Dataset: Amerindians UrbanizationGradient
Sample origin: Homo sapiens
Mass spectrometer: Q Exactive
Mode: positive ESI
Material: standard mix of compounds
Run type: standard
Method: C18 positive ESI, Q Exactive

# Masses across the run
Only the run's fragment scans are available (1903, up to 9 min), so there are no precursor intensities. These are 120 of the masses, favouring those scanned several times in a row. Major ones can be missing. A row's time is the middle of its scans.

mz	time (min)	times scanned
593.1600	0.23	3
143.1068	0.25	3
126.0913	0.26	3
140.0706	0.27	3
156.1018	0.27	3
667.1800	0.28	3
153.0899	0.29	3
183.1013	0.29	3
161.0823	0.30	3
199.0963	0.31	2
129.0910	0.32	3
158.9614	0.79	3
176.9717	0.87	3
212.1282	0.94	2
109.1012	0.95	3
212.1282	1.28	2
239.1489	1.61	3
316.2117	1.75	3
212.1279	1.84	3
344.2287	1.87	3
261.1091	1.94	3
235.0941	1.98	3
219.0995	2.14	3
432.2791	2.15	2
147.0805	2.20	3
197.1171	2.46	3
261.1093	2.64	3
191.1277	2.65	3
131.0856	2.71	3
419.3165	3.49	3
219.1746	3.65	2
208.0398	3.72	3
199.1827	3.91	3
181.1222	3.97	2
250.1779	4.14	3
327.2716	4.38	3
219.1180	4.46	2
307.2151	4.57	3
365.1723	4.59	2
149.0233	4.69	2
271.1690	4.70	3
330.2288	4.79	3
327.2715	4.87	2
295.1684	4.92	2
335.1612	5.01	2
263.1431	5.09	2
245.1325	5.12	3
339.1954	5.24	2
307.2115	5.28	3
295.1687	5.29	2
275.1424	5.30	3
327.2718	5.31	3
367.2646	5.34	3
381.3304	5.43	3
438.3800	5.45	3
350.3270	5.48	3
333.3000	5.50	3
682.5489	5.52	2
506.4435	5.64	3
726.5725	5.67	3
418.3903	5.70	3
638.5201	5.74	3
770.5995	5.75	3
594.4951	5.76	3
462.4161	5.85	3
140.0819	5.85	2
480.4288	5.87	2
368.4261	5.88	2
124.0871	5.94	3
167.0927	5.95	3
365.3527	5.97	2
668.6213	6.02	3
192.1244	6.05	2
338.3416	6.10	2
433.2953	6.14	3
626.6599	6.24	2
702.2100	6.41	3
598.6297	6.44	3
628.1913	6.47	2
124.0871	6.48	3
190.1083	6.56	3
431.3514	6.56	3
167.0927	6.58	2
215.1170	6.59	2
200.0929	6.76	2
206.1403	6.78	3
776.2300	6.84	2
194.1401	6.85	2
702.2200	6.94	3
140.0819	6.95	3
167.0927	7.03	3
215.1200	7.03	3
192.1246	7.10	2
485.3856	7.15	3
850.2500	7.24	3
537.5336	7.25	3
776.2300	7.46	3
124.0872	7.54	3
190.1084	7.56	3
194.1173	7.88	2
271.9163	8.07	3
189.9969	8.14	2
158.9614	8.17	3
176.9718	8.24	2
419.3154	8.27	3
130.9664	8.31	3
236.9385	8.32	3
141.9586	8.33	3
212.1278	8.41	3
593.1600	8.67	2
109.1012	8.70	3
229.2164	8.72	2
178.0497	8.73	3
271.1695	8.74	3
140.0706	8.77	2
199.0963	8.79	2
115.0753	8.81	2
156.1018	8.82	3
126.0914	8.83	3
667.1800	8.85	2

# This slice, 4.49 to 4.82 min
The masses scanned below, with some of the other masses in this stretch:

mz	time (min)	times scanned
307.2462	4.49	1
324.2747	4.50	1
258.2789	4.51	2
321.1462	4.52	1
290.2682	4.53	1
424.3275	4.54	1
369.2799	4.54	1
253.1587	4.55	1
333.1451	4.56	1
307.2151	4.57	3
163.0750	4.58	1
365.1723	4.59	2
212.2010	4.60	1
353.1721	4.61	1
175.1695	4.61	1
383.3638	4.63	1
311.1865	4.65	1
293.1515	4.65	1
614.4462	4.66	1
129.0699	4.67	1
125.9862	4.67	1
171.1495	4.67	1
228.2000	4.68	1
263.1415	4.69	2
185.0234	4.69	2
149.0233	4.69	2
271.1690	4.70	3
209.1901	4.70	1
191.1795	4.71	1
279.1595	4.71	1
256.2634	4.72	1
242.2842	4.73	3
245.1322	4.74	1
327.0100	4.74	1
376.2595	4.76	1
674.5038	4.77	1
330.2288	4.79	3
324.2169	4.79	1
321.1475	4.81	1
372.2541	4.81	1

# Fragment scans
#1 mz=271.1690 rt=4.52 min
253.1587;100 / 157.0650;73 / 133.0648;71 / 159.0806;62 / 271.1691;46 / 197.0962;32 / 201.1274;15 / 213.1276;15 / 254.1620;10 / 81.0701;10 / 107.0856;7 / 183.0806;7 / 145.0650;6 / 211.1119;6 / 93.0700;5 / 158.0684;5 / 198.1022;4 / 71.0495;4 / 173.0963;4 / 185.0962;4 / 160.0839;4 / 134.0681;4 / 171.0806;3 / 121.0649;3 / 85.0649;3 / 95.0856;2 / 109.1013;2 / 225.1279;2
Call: Putatively Estrone (C18H22O2, [M+H]+): CC12CCC3c4ccc(O)cc4CCC3C1CCC2=O.
Assigned peaks:
- m/z 271.1691 C18H23O2+ (precursor)
- m/z 253.1587 C18H21O+ (H2O lost)
- m/z 225.1279 C16H17O+ (C2H6O lost)
- m/z 213.1276 C15H17O+ (C3H6O lost)
- m/z 211.1119 C15H15O+ (C3H8O lost)
- m/z 201.1274 C14H17O+ (C4H6O lost)
- m/z 197.0962 C14H13O+ (C4H10O lost)
- m/z 185.0962 C13H13O+ (C5H10O lost)
- m/z 183.0806 C13H11O+ (C5H12O lost)
- m/z 173.0963 C12H13O+ (C6H10O lost)
- m/z 171.0806 C12H11O+
- m/z 159.0806 C11H11O+
- m/z 157.0650 C11H9O+
- m/z 145.0650 C10H9O+
- m/z 133.0648 C9H9O+
- m/z 121.0649 C8H9O+
- m/z 109.1013 C8H13+
- m/z 107.0856 C8H11+
- m/z 95.0856 C7H11+
- m/z 93.0700 C7H9+
- m/z 85.0649 C5H9O+
- m/z 81.0701 C6H9+
- m/z 71.0495 C4H7O+

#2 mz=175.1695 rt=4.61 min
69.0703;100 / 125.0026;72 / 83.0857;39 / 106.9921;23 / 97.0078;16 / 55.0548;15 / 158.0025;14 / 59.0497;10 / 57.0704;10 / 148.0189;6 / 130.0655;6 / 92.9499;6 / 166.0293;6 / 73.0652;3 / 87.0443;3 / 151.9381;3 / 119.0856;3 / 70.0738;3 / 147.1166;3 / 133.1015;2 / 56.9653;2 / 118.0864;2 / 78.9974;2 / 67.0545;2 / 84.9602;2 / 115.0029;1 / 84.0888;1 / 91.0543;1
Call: C10H23O2+; most likely C10H22O2 as [M+H]+. No structure assigned. Estimated probability 0.95.
Assigned peaks:
- m/z 83.0857 C6H11+
- m/z 69.0703 C5H9+
- m/z 59.0497 C3H7O+
- m/z 57.0704 C4H9+
- m/z 55.0548 C4H7+

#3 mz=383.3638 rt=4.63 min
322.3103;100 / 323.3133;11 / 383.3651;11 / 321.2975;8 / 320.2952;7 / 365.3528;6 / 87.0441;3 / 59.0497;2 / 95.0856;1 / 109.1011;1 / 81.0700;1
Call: C23H47N2O2+; most likely C23H46N2O2 as [M+H]+. No structure assigned. Estimated probability 0.78. Likely class: Fatty Acyls.
Assigned peaks:
- m/z 383.3651 C23H47N2O2+ (precursor)
- m/z 365.3528 C23H45N2O+ (H2O lost)
- m/z 322.3103 C21H40NO+ (C2H7NO lost)
- m/z 320.2952 C21H38NO+
Structure candidates for C23H46N2O2 [M+H]+, most likely first:
- CCCCCCCCC=CCCCCCCCC(=O)NCCC[N+](C)(C)[O-] 20%
- something else 80%

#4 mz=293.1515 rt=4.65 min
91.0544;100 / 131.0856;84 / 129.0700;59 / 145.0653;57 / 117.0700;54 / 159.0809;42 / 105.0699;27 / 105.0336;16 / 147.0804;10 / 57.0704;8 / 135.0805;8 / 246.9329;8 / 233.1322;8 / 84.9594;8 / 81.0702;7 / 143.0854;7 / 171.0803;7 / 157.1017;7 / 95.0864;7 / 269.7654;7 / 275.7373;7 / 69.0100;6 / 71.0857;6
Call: Appears at about the same time as scan 1, and together they fit one molecule, C18H22O2, as [M+H]+ there and [M+Na]+ here. Likely Estrone, CC12CCC3c4ccc(O)cc4CCC3C1CCC2=O or a close isomer (C18H22O2, [M+Na]+). Estimated probability 0.75. Likely class: Steroids and steroid derivatives. This ion alone may not settle the call.
Assigned peaks:
- m/z 233.1322 C18H17+
- m/z 171.0803 C12H11O+
- m/z 159.0809 C11H11O+
- m/z 157.1017 C12H13+
- m/z 147.0804 C10H11O+
- m/z 145.0653 C10H9O+
- m/z 143.0854 C11H11+
- m/z 135.0805 C9H11O+
- m/z 131.0856 C10H11+
- m/z 129.0700 C10H9+
- m/z 117.0700 C9H9+
- m/z 105.0699 C8H9+
- m/z 105.0336 C7H5O+
- m/z 95.0864 C7H11+
- m/z 91.0544 C7H7+
- m/z 81.0702 C6H9+
- m/z 71.0857 C5H11+
- m/z 57.0704 C4H9+

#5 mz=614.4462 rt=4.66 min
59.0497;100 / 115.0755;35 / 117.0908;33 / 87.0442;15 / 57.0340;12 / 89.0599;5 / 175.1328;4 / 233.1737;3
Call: C30H64NO11+; most likely C30H60O11 as [M+NH4]+. No structure assigned. Estimated probability 0.95.
Assigned peaks:
- m/z 175.1328 C9H19O3+
- m/z 117.0908 C6H13O2+
- m/z 115.0755 C6H11O2+
- m/z 89.0599 C4H9O2+
- m/z 87.0442 C4H7O2+
- m/z 59.0497 C3H7O+
- m/z 57.0340 C3H5O+
Structure candidates for C30H60O11 [M+NH4]+, most likely first:
- CC(O)COC(C)COC(C)COC(C)COC(C)COC(C)COC(C)COC(C)COC(C)COCC1CO1 (in silico) 16%
- CC(CO)OCC(C)OCC(C)OCC(C)OCC(C)OCC(C)OCC(C)OCC(C)OCC(C)OCC1CO1 (in silico) 6%
- something else 78%

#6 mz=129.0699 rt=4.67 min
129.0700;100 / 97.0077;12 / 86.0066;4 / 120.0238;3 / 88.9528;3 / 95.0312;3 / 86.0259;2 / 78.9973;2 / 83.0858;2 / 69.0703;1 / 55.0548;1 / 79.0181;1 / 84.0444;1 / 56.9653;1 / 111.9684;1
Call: Best ion formula, uncertain: C10H9+.

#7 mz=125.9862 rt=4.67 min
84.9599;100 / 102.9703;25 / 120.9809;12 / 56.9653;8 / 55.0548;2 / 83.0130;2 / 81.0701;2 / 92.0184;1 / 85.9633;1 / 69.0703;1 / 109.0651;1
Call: Reads as calcium adduct ion (CaC3H4NO2+). Estimated probability 0.65.

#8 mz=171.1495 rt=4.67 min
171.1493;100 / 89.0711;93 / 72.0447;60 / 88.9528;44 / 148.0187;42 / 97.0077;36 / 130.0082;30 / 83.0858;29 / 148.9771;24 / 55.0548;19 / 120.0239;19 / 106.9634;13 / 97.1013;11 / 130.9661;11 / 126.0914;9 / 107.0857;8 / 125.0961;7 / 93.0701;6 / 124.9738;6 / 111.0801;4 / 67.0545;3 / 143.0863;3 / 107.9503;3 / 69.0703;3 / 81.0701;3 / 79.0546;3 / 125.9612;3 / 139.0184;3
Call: [M+H]+ of C9H18N2O; best candidate, uncertain: 3-Cyclohexyl-1,1-dimethylurea, CN(C)C(=O)NC1CCCCC1.

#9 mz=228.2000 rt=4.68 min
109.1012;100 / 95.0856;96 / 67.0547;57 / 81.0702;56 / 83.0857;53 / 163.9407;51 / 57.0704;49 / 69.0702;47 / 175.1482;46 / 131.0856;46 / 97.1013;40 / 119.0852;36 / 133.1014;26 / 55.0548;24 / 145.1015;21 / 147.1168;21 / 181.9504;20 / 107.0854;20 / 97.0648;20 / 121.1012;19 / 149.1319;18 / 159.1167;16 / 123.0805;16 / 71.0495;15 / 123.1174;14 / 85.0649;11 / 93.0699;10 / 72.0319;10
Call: No formula scored well. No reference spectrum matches.

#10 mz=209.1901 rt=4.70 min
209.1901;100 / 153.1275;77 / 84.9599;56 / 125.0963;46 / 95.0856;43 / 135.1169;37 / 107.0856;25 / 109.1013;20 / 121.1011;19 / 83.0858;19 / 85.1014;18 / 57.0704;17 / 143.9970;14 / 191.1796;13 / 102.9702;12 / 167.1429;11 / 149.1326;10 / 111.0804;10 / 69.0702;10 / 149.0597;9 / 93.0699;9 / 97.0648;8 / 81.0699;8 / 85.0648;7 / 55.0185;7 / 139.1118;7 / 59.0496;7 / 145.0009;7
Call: The ion is C14H25O+. Estimated probability 0.97.
Assigned peaks:
- m/z 209.1901 C14H25O+ (precursor)
- m/z 191.1796 C14H23+ (H2O lost)
- m/z 167.1429 C11H19O+ (C3H6 lost)
- m/z 153.1275 C10H17O+ (C4H8 lost)
- m/z 149.1326 C11H17+ (C3H8O lost)
- m/z 139.1118 C9H15O+ (C5H10 lost)
- m/z 135.1169 C10H15+ (C4H10O lost)
- m/z 125.0963 C8H13O+ (C6H12 lost)
- m/z 121.1011 C9H13+ (C5H12O lost)
- m/z 111.0804 C7H11O+ (C7H14 lost)
- m/z 109.1013 C8H13+
- m/z 107.0856 C8H11+
- m/z 97.0648 C6H9O+
- m/z 95.0856 C7H11+
- m/z 93.0699 C7H9+
- m/z 85.1014 C6H13+
- m/z 85.0648 C5H9O+
- m/z 83.0858 C6H11+
- m/z 81.0699 C6H9+
- m/z 69.0702 C5H9+
- m/z 59.0496 C3H7O+
- m/z 57.0704 C4H9+
- m/z 55.0185 C3H3O+

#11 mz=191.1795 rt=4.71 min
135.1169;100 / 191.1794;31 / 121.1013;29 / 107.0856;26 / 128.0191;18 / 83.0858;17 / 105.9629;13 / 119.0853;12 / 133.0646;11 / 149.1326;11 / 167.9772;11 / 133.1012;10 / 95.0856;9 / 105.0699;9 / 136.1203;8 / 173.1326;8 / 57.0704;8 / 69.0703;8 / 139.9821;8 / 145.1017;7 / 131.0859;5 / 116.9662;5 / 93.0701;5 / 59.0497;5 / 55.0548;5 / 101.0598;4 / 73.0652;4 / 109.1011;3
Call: The ion is C14H23+. Estimated probability 1.00.
Assigned peaks:
- m/z 191.1794 C14H23+ (precursor)
- m/z 149.1326 C11H17+ (C3H6 lost)
- m/z 135.1169 C10H15+ (C4H8 lost)
- m/z 133.1012 C10H13+ (C4H10 lost)
- m/z 121.1013 C9H13+ (C5H10 lost)
- m/z 119.0853 C9H11+ (C5H12 lost)
- m/z 107.0856 C8H11+ (C6H12 lost)
- m/z 105.0699 C8H9+ (C6H14 lost)
- m/z 95.0856 C7H11+ (C7H12 lost)
- m/z 93.0701 C7H9+ (C7H14 lost)
- m/z 83.0858 C6H11+
- m/z 69.0703 C5H9+
- m/z 57.0704 C4H9+
- m/z 55.0548 C4H7+

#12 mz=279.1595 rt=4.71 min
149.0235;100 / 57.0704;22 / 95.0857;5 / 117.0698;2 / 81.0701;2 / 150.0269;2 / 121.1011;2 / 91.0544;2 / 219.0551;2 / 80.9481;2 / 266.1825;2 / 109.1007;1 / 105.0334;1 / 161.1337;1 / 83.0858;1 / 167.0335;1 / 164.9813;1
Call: C16H23O4+; most likely C16H22O4 as [M+H]+. No structure assigned. Estimated probability 0.98. Likely class: Benzene and substituted derivatives.
Assigned peaks:
- m/z 149.0235 C8H5O3+
- m/z 95.0857 C7H11+
- m/z 57.0704 C4H9+

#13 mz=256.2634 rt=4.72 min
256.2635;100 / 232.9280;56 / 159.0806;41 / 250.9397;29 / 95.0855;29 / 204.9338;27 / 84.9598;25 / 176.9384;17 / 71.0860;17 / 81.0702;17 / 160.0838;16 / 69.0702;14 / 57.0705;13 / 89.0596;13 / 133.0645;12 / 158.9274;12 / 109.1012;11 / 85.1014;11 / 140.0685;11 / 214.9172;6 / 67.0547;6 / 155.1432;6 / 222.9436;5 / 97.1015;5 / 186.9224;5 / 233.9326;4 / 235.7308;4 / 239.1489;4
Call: Best ion formula, uncertain: C16H34NO+. Some main peaks are unassigned, so the spectrum may be mixed.

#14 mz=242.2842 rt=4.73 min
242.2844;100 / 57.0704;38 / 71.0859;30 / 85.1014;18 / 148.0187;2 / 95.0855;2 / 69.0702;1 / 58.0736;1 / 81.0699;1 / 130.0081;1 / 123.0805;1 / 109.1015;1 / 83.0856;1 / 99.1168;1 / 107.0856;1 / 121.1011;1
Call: The ion is C16H36N+. Estimated probability 1.00. Likely class: Organonitrogen compounds.
Assigned peaks:
- m/z 242.2844 C16H36N+ (precursor)
- m/z 85.1014 C6H13+
- m/z 71.0859 C5H11+
- m/z 57.0704 C4H9+

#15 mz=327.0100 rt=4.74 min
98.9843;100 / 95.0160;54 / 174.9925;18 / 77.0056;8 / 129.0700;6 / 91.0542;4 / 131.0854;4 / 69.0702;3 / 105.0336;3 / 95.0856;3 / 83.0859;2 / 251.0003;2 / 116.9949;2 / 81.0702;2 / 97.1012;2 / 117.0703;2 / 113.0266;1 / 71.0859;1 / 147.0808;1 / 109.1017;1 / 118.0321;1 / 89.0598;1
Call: The ion is C9H19Cl3O4P+. Estimated probability 0.97. Likely class: Organic phosphoric acids and derivatives.
Assigned peaks:
- m/z 91.0542 C7H7+

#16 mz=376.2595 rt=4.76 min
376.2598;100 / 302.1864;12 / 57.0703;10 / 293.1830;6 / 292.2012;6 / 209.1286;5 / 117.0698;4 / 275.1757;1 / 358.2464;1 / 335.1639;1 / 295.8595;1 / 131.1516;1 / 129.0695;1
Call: [M+H]+ of C21H33N3O3, probably CC(C)(C)C(=O)Nc1cc(NC(=O)C(C)(C)C)cc(NC(=O)C(C)(C)C)c1. Estimated probability 0.75.
Assigned peaks:
- m/z 376.2598 C21H34N3O3+ (precursor)
- m/z 302.1864 C17H24N3O2+ (C4H10O lost)
- m/z 292.2012 C16H26N3O2+ (*Nc1cc(NC(=O)C(C)(C)C)cc(NC(=O)C(C)(C)C)c1)
- m/z 275.1757 C16H23N2O2+ (*c1cc(NC(=O)C(C)(C)C)cc(NC(=O)C(C)(C)C)c1)
- m/z 209.1286 C11H17N2O2+
- m/z 129.0695 C10H9+
- m/z 117.0698 C9H9+
- m/z 57.0703 C4H9+ (*C(C)(C)C)
Structure candidates for C21H33N3O3 [M+H]+, most likely first:
- CC(C)(C)C(=O)Nc1cc(NC(=O)C(C)(C)C)cc(NC(=O)C(C)(C)C)c1 75%
- something else 25%

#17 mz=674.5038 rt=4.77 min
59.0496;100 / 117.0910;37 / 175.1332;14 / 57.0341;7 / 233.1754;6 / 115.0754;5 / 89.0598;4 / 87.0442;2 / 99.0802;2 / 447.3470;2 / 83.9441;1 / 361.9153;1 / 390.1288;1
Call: Best structure, with high confidence: PPG (11), CC(O)COC(C)COC(C)COC(C)COC(C)COC(C)COC(C)COC(C)COC(C)COC(C)COC(C)CO (C33H68O12, [M+NH4]+). Estimated probability 0.94. Likely class: Organooxygen compounds.
Assigned peaks:
- m/z 233.1754 C12H25O4+
- m/z 175.1332 C9H19O3+
- m/z 117.0910 C6H13O2+
- m/z 115.0754 C6H11O2+
- m/z 59.0496 C3H7O+
- m/z 57.0341 C3H5O+
Structure candidates for C33H68O12 [M+NH4]+, most likely first:
- PPG (11), CC(O)COC(C)COC(C)COC(C)COC(C)COC(C)COC(C)COC(C)COC(C)COC(C)COC(C)CO 94%
- something else 6%

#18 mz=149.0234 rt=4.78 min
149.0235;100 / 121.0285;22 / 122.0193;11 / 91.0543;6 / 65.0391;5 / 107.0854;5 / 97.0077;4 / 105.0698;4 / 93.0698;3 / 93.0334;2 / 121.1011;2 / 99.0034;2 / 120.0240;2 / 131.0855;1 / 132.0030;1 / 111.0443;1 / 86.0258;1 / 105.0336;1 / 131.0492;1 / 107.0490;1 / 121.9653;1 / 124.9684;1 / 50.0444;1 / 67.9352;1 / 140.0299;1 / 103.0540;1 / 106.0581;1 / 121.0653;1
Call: The ion is C8H5O3+. May be an in-source fragment.

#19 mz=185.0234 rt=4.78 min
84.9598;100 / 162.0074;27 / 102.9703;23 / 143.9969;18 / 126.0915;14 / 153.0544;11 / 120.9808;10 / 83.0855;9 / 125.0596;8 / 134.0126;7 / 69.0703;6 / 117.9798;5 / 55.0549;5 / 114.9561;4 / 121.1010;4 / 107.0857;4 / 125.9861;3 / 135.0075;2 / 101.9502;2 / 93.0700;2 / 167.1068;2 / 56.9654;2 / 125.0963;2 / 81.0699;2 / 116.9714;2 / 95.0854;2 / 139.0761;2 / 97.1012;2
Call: Reads as calcium adduct ion (CaC5H9N2O3+). Estimated probability 0.93.

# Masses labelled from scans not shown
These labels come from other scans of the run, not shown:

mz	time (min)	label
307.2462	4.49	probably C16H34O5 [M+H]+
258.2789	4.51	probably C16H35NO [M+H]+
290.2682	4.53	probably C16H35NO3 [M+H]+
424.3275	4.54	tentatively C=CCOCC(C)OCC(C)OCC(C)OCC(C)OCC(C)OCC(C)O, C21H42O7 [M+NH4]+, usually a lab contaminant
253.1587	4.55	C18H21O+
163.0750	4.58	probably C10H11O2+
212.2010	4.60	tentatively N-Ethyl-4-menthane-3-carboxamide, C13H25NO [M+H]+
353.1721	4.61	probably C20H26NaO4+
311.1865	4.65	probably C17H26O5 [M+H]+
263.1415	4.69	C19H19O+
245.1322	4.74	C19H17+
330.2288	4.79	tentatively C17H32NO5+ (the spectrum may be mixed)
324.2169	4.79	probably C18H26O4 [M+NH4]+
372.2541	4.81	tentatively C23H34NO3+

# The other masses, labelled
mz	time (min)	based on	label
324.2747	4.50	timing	probably [M+NH4]+ of the molecule that gives 307.2462 (C16H34O5)
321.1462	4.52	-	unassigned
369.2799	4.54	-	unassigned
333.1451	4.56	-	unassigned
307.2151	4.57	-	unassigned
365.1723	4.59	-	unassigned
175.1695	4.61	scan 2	probably C10H22O2 [M+H]+
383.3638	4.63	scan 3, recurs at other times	probably C23H46N2O2 [M+H]+ (perhaps background, or a peak's tail)
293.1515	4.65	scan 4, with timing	probably [M+Na]+ of the molecule that gives 271.1690 (putatively Estrone)
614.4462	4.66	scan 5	probably C30H60O11 [M+NH4]+
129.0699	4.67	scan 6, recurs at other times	tentatively C10H9+ (perhaps background, or a peak's tail)
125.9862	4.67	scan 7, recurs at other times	probably a calcium adduct ion (perhaps background, or a peak's tail)
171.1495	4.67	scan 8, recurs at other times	tentatively 3-Cyclohexyl-1,1-dimethylurea, C9H18N2O [M+H]+ (perhaps background, or a peak's tail)
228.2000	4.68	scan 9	unassigned
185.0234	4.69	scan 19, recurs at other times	probably a calcium adduct ion (perhaps background, or a peak's tail)
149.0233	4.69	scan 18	probably C8H5O3+
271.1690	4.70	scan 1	putatively Estrone, C18H22O2 [M+H]+
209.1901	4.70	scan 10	C14H25O+
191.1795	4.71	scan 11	C14H23+
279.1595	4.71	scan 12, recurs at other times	probably C16H22O4 [M+H]+ (perhaps background, or a peak's tail)
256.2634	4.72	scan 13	tentatively C16H34NO+ (the spectrum may be mixed)
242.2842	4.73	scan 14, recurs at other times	C16H36N+ (perhaps background, or a peak's tail)
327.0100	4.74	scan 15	C9H19Cl3O4P+
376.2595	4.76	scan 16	likely CC(C)(C)C(=O)Nc1cc(NC(=O)C(C)(C)C)cc(NC(=O)C(C)(C)C)c1, C21H33N3O3 [M+H]+, usually a lab contaminant
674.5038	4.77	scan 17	PPG (11), C33H68O12 [M+NH4]+, usually a lab contaminant
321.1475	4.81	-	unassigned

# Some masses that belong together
- At 4.49 min, 2 masses probably come from one molecule, C16H34O5: 307.2462 [M+H]+ and 324.2747 [M+NH4]+.
- At 4.70 min, 2 masses probably come from one molecule, putatively Estrone (C18H22O2): 271.1690 [M+H]+ and 293.1515 [M+Na]+.